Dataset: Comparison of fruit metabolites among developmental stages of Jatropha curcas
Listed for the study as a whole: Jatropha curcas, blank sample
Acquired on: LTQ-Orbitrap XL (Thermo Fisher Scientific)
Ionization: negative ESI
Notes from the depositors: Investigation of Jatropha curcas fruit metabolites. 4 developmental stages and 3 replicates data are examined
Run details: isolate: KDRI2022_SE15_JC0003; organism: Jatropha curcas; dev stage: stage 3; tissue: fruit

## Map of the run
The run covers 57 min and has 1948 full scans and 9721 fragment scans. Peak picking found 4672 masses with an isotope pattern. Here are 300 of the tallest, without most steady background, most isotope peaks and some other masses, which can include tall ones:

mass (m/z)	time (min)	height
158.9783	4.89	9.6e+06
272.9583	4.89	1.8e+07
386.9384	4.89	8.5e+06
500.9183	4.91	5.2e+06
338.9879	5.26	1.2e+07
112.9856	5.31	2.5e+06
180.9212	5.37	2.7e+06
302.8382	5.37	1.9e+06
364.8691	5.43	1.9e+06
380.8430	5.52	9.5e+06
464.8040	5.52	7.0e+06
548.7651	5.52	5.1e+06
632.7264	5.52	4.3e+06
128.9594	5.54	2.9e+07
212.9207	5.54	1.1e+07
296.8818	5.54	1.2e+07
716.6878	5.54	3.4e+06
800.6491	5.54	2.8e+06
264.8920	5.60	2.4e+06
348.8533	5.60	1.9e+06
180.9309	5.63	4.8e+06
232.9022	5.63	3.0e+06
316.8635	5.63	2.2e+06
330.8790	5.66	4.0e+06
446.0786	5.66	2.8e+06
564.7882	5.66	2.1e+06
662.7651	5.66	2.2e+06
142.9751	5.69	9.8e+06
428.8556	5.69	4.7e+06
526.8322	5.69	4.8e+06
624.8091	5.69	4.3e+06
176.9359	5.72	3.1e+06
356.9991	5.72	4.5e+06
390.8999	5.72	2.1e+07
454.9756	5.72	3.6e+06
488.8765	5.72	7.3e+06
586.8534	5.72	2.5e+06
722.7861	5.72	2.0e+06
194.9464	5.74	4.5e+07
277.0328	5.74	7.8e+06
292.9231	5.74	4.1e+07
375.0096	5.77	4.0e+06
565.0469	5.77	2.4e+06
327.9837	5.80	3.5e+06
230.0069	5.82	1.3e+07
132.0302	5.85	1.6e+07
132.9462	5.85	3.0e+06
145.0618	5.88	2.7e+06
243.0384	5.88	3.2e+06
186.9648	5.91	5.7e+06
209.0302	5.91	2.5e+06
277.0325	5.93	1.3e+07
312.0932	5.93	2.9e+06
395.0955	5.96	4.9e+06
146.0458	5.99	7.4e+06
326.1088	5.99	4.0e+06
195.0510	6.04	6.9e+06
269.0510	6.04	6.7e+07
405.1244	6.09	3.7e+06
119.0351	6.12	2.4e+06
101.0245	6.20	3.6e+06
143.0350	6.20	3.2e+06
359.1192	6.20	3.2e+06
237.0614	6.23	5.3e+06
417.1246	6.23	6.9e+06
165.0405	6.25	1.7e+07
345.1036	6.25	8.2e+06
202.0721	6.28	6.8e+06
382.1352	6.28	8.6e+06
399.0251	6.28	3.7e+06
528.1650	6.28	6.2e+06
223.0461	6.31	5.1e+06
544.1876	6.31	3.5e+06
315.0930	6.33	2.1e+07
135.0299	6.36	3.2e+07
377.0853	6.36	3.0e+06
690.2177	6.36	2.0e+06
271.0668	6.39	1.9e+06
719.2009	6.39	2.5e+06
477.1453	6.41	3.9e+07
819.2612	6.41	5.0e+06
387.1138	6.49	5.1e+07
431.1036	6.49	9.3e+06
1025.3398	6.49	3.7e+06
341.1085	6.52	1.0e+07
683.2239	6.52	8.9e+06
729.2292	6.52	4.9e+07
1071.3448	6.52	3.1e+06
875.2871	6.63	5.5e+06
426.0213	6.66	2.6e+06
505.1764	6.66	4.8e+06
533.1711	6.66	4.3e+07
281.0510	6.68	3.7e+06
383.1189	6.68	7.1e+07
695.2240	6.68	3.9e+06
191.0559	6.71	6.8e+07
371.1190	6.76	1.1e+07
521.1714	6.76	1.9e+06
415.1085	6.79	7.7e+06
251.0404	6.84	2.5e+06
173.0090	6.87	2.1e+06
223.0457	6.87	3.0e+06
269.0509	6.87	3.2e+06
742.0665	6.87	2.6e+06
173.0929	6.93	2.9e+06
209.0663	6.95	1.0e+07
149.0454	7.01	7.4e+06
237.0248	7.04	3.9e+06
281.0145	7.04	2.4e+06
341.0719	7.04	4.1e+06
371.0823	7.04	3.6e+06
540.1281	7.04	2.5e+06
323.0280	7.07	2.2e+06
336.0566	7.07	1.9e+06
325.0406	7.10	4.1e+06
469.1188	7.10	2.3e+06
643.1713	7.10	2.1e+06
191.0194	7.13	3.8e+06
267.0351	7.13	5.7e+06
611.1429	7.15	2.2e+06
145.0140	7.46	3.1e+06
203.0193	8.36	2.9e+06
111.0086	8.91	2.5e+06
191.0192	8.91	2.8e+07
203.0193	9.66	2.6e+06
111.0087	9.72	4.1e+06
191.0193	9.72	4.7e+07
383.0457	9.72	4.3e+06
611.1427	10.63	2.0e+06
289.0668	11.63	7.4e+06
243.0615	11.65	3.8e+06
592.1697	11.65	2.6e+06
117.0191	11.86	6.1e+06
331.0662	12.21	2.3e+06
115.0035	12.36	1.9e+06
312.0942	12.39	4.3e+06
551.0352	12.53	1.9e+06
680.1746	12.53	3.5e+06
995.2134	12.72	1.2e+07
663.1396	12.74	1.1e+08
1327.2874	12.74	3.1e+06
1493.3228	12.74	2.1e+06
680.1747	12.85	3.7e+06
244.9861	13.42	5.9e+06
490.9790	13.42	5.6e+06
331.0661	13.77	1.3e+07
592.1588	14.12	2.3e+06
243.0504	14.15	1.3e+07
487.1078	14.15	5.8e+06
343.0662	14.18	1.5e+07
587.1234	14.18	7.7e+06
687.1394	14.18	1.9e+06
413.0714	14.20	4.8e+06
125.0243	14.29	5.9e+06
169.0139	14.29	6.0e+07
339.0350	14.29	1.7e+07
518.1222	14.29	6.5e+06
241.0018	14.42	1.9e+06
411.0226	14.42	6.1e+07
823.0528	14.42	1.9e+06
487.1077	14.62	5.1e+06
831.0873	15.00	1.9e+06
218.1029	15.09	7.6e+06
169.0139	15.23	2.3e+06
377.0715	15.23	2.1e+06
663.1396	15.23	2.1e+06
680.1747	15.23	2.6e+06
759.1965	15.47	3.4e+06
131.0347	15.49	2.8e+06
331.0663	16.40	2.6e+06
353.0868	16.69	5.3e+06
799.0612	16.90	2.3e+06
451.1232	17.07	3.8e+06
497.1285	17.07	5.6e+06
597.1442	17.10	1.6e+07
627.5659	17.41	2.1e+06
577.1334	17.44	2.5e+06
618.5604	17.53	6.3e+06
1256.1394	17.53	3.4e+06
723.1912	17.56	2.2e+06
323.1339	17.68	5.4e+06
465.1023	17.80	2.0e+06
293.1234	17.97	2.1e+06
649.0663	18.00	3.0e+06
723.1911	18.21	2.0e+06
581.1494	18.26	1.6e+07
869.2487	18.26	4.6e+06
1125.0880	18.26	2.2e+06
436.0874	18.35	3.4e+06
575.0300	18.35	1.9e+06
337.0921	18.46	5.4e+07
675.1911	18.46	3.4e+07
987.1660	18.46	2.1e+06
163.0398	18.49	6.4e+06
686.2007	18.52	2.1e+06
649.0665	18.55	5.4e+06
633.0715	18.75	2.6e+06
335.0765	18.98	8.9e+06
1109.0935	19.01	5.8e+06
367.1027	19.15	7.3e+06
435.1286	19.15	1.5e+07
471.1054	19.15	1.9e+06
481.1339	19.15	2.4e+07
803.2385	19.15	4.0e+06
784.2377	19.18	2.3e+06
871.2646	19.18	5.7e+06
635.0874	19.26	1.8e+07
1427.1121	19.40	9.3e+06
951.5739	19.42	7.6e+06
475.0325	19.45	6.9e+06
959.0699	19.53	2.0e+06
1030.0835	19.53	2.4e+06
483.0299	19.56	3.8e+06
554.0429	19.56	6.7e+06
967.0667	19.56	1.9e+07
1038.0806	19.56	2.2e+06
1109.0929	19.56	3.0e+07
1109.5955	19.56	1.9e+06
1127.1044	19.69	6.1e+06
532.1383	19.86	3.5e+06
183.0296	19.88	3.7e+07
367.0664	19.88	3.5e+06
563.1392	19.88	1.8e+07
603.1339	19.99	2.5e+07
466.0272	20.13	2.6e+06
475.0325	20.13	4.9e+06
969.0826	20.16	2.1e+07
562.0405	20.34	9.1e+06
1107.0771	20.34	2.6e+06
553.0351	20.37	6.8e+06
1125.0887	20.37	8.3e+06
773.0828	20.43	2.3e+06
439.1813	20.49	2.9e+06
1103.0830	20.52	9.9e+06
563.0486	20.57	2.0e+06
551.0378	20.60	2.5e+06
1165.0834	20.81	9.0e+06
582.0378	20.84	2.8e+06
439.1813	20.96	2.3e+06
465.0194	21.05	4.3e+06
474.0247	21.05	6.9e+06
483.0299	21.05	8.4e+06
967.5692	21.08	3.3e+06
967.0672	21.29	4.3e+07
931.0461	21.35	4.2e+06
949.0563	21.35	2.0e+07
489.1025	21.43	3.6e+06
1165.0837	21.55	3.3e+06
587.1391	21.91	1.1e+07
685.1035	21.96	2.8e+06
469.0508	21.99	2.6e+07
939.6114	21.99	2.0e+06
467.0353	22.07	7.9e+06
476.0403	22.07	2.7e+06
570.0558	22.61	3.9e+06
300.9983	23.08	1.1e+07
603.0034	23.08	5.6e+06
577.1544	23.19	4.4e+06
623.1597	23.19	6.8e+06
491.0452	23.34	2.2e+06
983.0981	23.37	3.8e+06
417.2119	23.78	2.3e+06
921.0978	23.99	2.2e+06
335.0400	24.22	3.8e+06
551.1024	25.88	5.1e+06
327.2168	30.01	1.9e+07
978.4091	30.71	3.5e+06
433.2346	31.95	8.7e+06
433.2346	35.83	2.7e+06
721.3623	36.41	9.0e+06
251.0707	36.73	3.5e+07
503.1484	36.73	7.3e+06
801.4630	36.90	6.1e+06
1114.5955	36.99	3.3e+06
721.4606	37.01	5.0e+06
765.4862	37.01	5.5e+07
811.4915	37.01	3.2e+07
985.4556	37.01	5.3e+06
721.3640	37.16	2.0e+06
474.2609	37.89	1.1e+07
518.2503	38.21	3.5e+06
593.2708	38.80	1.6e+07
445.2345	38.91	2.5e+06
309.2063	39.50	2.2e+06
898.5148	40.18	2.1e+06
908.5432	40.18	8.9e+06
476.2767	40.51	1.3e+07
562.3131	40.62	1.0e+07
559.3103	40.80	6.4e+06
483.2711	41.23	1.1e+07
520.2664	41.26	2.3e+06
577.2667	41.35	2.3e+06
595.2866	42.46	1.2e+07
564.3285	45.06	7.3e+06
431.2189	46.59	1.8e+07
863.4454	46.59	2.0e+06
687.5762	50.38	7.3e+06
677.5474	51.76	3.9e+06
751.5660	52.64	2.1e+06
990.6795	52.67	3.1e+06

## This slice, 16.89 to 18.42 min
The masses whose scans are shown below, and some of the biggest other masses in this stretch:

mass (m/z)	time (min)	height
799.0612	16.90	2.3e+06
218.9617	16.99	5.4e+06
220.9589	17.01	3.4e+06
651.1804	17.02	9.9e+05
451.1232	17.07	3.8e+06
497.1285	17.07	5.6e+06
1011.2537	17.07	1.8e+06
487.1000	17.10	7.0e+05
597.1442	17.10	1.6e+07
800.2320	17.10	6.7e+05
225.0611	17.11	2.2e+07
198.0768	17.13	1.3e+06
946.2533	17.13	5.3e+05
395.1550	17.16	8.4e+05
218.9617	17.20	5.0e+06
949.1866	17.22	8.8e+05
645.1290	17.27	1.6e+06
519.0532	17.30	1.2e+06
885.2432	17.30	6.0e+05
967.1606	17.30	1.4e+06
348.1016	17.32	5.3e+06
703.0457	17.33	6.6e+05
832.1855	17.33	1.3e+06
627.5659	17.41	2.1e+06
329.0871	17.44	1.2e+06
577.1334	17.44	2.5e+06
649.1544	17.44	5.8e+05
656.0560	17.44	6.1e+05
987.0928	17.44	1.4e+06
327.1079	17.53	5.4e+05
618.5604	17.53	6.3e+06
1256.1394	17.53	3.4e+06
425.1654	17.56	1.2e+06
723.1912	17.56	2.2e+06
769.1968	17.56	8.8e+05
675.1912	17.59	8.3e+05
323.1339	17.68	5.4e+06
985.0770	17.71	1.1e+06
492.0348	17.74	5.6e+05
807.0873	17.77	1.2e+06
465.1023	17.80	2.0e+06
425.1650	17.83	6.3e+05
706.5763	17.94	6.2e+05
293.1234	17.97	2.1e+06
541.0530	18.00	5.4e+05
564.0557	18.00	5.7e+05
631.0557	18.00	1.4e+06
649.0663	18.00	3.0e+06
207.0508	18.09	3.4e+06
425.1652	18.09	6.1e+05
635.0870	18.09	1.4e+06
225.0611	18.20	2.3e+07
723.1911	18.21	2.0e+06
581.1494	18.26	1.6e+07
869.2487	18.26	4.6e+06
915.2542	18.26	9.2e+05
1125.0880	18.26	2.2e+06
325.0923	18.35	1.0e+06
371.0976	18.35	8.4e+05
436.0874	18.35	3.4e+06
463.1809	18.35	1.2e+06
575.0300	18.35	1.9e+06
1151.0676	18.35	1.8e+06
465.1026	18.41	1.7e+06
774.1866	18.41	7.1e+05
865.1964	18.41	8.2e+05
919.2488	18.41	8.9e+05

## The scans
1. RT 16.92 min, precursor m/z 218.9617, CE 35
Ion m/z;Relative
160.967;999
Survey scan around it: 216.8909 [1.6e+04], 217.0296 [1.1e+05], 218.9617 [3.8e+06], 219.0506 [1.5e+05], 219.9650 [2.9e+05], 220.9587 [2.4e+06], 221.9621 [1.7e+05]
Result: Composition C8H5Cl2O3-; not identified further. A better scan would help confirm this. Much of the strong signal is not assigned to this ion.

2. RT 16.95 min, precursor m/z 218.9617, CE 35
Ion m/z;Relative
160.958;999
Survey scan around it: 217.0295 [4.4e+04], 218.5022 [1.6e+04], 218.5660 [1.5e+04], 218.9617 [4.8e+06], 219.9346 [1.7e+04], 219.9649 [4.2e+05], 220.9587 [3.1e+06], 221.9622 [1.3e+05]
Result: Tentatively 2,4-Dichlorophenoxyacetic acid, O=C(O)COc1ccc(Cl)cc1Cl or a related isomer (C8H6Cl2O3, [M-H]-). Likely class: Benzene and substituted derivatives.
Chance of each structure for C8H6Cl2O3 [M-H]-:
0.47 2,4-Dichlorophenoxyacetic acid, O=C(O)COc1ccc(Cl)cc1Cl
0.04 3,4-dichlorophenoxyacetic acid, O=C(O)COc1ccc(Cl)c(Cl)c1
0.49 other

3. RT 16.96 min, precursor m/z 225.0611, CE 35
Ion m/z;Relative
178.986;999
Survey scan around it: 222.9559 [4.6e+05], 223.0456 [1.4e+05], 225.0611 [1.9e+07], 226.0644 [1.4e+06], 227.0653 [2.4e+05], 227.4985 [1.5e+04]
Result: Tentative composition C7H13O8-. A better scan would help confirm this. Much of the strong signal is not assigned to this ion.

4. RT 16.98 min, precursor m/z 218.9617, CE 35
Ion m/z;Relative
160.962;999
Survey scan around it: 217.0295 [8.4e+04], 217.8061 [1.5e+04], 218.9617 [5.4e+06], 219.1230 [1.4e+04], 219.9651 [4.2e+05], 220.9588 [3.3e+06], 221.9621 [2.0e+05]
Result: Composition C8H5Cl2O3-; not identified further. A better scan would help confirm this. Much of the strong signal is not assigned to this ion.

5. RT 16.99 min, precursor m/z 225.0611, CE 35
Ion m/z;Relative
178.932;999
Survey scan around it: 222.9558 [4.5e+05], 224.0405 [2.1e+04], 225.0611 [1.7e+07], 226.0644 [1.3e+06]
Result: Tentative composition C7H13O8-. A better scan would help confirm this. Much of the strong signal is not assigned to this ion.

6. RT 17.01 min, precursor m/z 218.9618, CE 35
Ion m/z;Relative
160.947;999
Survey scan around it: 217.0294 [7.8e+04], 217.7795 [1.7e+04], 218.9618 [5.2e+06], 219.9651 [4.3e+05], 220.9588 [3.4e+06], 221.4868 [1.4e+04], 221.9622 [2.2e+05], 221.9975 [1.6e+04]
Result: Tentative composition C8H5Cl2O3-. Much of the strong signal is not assigned to this ion.

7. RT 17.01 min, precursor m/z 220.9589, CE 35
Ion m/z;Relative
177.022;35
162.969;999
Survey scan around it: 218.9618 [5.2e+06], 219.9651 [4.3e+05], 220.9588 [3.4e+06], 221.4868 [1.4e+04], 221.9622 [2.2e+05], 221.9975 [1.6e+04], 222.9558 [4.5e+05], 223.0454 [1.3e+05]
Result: Composition C8H5Cl2O3-; not identified further. What was isolated is the M+2 isotope of that ion.

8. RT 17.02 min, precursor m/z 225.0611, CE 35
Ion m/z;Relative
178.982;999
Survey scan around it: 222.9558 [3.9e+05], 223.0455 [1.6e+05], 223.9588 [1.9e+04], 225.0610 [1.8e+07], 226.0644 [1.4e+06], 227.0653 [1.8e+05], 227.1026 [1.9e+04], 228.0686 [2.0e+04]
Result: Tentative composition C7H13O8-. A better scan would help confirm this. Much of the strong signal is not assigned to this ion.

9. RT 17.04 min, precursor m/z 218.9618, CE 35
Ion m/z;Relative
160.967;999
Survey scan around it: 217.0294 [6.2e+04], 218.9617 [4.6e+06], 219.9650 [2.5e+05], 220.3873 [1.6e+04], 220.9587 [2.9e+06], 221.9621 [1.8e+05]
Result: Tentative composition C8H5Cl2O3-. Much of the strong signal is not assigned to this ion.

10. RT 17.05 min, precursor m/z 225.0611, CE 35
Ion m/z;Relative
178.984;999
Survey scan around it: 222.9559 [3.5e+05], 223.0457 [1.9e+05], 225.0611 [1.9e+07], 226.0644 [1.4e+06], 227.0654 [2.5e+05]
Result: Tentative composition C7H13O8-. A better scan would help confirm this. Much of the strong signal is not assigned to this ion.

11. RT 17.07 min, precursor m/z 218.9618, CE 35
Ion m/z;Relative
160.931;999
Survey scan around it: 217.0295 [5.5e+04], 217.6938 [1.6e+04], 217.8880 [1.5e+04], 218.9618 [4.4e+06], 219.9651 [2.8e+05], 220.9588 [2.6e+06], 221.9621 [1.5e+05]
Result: Composition C8H5Cl2O3-; not identified further. A better scan would help confirm this. Much of the strong signal is not assigned to this ion.

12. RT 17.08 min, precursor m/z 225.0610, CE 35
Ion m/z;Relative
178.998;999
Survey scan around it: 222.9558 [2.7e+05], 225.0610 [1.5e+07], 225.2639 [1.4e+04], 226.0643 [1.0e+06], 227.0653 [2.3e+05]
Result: Tentative composition C7H13O8-. A better scan would help confirm this. Much of the strong signal is not assigned to this ion.

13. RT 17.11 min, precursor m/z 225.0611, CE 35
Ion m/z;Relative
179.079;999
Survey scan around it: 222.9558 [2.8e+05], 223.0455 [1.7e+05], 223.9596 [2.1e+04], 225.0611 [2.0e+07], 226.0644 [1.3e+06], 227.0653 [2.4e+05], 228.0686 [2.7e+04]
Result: Tentative composition C7H13O8-. A better scan would help confirm this. Much of the strong signal is not assigned to this ion.

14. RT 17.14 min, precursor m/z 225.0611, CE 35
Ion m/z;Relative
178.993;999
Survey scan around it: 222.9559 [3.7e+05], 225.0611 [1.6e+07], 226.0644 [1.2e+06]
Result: Tentative composition C7H13O8-. A better scan would help confirm this. Much of the strong signal is not assigned to this ion.

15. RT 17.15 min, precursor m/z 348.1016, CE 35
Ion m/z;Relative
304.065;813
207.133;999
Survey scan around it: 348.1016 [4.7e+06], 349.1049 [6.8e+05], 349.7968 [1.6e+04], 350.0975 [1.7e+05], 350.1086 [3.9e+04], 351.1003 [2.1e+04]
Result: Tentative composition C16H18N3O4S-. A better scan would help confirm this. Much of the strong signal is not assigned to this ion.

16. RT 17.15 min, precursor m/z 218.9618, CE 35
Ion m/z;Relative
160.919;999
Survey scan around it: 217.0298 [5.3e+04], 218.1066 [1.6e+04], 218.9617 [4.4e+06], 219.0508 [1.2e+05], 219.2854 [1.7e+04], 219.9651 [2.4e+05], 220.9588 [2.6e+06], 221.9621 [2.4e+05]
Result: Composition C8H5Cl2O3-; not identified further. A better scan would help confirm this. Much of the strong signal is not assigned to this ion.

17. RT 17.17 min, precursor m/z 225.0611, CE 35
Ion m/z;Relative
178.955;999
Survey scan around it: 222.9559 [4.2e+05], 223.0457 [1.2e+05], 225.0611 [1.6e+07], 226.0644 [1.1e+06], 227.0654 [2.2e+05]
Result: Tentative composition C7H13O8-. A better scan would help confirm this. Much of the strong signal is not assigned to this ion.

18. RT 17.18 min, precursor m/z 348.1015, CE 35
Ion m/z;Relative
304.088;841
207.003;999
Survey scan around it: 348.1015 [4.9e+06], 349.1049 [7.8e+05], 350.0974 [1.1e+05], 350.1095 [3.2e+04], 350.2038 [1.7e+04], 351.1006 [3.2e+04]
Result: Tentative composition C16H18N3O4S-. A better scan would help confirm this. Much of the strong signal is not assigned to this ion.

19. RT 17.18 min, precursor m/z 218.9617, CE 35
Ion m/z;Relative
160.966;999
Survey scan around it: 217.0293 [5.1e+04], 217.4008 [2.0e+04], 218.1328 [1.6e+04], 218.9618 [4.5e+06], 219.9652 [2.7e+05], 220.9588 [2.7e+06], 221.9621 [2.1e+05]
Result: Composition C8H5Cl2O3-; not identified further. A better scan would help confirm this. Much of the strong signal is not assigned to this ion.

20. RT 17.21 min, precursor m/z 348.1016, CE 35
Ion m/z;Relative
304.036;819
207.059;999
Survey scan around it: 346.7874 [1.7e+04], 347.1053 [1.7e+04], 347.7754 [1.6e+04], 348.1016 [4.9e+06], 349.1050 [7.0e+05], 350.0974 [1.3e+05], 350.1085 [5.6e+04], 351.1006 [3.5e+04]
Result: Tentatively Ampicillin, CC1(C)SC2C(NC(=O)C(N)c3ccccc3)C(=O)N2C1C(=O)O or a related isomer (C16H19N3O4S, [M-H]-).
Chance of each structure for C16H19N3O4S [M-H]-:
0.32 Ampicillin, CC1(C)SC2C(NC(=O)C(N)c3ccccc3)C(=O)N2C1C(=O)O
0.04 Penicillin T, CC1(C)SC2C(NC(=O)Cc3ccc(N)cc3)C(=O)N2C1C(=O)O
0.64 other

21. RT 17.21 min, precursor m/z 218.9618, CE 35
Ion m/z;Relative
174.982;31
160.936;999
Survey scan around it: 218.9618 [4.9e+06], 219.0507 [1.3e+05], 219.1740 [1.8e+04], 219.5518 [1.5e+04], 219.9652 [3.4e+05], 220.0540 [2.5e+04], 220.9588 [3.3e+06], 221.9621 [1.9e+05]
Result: Tentative composition C8H5Cl2O3-. Much of the strong signal is not assigned to this ion.

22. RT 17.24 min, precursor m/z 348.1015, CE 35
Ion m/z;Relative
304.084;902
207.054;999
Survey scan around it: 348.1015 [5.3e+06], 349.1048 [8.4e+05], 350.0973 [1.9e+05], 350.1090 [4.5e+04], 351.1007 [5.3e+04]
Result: Tentatively Ampicillin, CC1(C)SC2C(NC(=O)C(N)c3ccccc3)C(=O)N2C1C(=O)O or a related isomer (C16H19N3O4S, [M-H]-). A better scan would help confirm this.

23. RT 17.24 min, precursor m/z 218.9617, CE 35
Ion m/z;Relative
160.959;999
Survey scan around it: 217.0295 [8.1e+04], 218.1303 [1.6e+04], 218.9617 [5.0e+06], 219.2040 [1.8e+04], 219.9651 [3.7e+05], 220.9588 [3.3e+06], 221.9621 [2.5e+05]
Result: Composition C8H5Cl2O3-; not identified further. Much of the strong signal is not assigned to this ion.

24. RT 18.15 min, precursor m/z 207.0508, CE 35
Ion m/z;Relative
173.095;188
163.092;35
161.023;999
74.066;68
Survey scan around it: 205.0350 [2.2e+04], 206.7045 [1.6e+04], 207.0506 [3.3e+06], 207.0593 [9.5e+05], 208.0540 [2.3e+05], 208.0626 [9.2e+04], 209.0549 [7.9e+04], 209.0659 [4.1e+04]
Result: Tentative composition C7H11O7-. This ion alone may not settle the call. Much of the strong signal is not assigned to this ion.

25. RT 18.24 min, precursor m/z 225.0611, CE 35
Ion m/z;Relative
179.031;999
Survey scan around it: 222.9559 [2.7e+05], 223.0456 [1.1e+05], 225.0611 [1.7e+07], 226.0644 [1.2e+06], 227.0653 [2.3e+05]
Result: Tentative composition C7H13O8-. A better scan would help confirm this. Much of the strong signal is not assigned to this ion.

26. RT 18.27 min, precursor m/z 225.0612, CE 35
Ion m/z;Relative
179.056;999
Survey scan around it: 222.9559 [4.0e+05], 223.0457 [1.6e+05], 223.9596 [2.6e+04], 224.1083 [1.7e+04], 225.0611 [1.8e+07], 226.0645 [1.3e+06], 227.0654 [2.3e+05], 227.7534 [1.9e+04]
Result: Losses from the precursor: CH2O2 to 179.056. Tentative composition C7H13O8-. A better scan would help confirm this.

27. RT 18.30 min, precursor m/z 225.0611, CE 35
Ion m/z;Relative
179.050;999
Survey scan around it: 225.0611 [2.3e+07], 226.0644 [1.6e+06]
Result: Tentative composition C7H13O8-. A better scan would help confirm this. Much of the strong signal is not assigned to this ion.

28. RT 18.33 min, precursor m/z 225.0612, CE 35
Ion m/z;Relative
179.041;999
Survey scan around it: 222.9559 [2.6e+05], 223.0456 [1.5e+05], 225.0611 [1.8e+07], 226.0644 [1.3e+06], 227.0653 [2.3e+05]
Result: Tentative composition C7H13O8-. A better scan would help confirm this. Much of the strong signal is not assigned to this ion.

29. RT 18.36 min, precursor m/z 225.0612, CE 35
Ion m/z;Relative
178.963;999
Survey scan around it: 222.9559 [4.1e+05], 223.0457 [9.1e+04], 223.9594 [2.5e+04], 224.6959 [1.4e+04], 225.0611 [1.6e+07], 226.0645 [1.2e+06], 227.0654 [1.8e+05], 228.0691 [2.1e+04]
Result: Tentative composition C7H13O8-. A better scan would help confirm this. Much of the strong signal is not assigned to this ion.

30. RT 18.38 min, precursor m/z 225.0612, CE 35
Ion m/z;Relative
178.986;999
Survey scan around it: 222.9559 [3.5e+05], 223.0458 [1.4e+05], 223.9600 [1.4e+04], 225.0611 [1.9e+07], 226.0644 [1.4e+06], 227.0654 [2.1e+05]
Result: Tentative composition C7H13O8-. A better scan would help confirm this. Much of the strong signal is not assigned to this ion.

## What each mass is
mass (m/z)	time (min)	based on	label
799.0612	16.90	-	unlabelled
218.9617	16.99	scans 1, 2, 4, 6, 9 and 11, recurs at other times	tentatively 2,4-Dichlorophenoxyacetic acid or an isomer, C8H6Cl2O3 [M-H]- (perhaps background, or a peak's tail)
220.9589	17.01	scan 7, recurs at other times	perhaps an isotope peak of C8H5Cl2O3- (perhaps background, or a peak's tail)
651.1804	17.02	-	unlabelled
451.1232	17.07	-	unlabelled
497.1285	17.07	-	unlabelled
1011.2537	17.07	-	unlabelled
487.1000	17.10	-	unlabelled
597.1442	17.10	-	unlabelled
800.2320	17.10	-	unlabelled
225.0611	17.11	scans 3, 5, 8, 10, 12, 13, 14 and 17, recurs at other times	tentatively C7H13O8- (the spectrum may be mixed) (perhaps background, or a peak's tail)
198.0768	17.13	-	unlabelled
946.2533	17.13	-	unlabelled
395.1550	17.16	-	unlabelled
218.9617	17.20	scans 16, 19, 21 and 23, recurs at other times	probably C8H5Cl2O3- (the spectrum may be mixed) (perhaps background, or a peak's tail)
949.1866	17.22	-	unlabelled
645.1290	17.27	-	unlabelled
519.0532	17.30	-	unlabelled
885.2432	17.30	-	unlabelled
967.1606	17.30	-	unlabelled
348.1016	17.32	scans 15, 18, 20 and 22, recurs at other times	tentatively Ampicillin or an isomer, C16H19N3O4S [M-H]- (perhaps background, or a peak's tail)
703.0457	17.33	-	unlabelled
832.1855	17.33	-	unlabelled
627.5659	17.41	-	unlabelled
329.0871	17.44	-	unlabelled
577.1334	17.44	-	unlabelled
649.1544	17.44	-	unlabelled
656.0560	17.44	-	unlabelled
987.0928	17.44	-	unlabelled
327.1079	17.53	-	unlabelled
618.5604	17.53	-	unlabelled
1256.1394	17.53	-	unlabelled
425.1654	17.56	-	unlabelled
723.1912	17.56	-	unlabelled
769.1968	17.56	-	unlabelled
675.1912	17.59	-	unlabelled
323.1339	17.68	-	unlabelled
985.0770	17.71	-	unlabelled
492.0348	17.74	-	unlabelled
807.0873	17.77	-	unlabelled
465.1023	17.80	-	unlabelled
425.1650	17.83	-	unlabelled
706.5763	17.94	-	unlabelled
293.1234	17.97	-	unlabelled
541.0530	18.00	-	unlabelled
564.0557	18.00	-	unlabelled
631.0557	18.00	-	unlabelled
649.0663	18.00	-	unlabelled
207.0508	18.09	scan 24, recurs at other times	tentatively C7H11O7- (the spectrum may be mixed) (perhaps background, or a peak's tail)
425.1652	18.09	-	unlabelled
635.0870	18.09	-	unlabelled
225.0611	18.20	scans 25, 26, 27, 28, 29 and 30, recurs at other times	tentatively C7H13O8- (the spectrum may be mixed) (perhaps background, or a peak's tail)
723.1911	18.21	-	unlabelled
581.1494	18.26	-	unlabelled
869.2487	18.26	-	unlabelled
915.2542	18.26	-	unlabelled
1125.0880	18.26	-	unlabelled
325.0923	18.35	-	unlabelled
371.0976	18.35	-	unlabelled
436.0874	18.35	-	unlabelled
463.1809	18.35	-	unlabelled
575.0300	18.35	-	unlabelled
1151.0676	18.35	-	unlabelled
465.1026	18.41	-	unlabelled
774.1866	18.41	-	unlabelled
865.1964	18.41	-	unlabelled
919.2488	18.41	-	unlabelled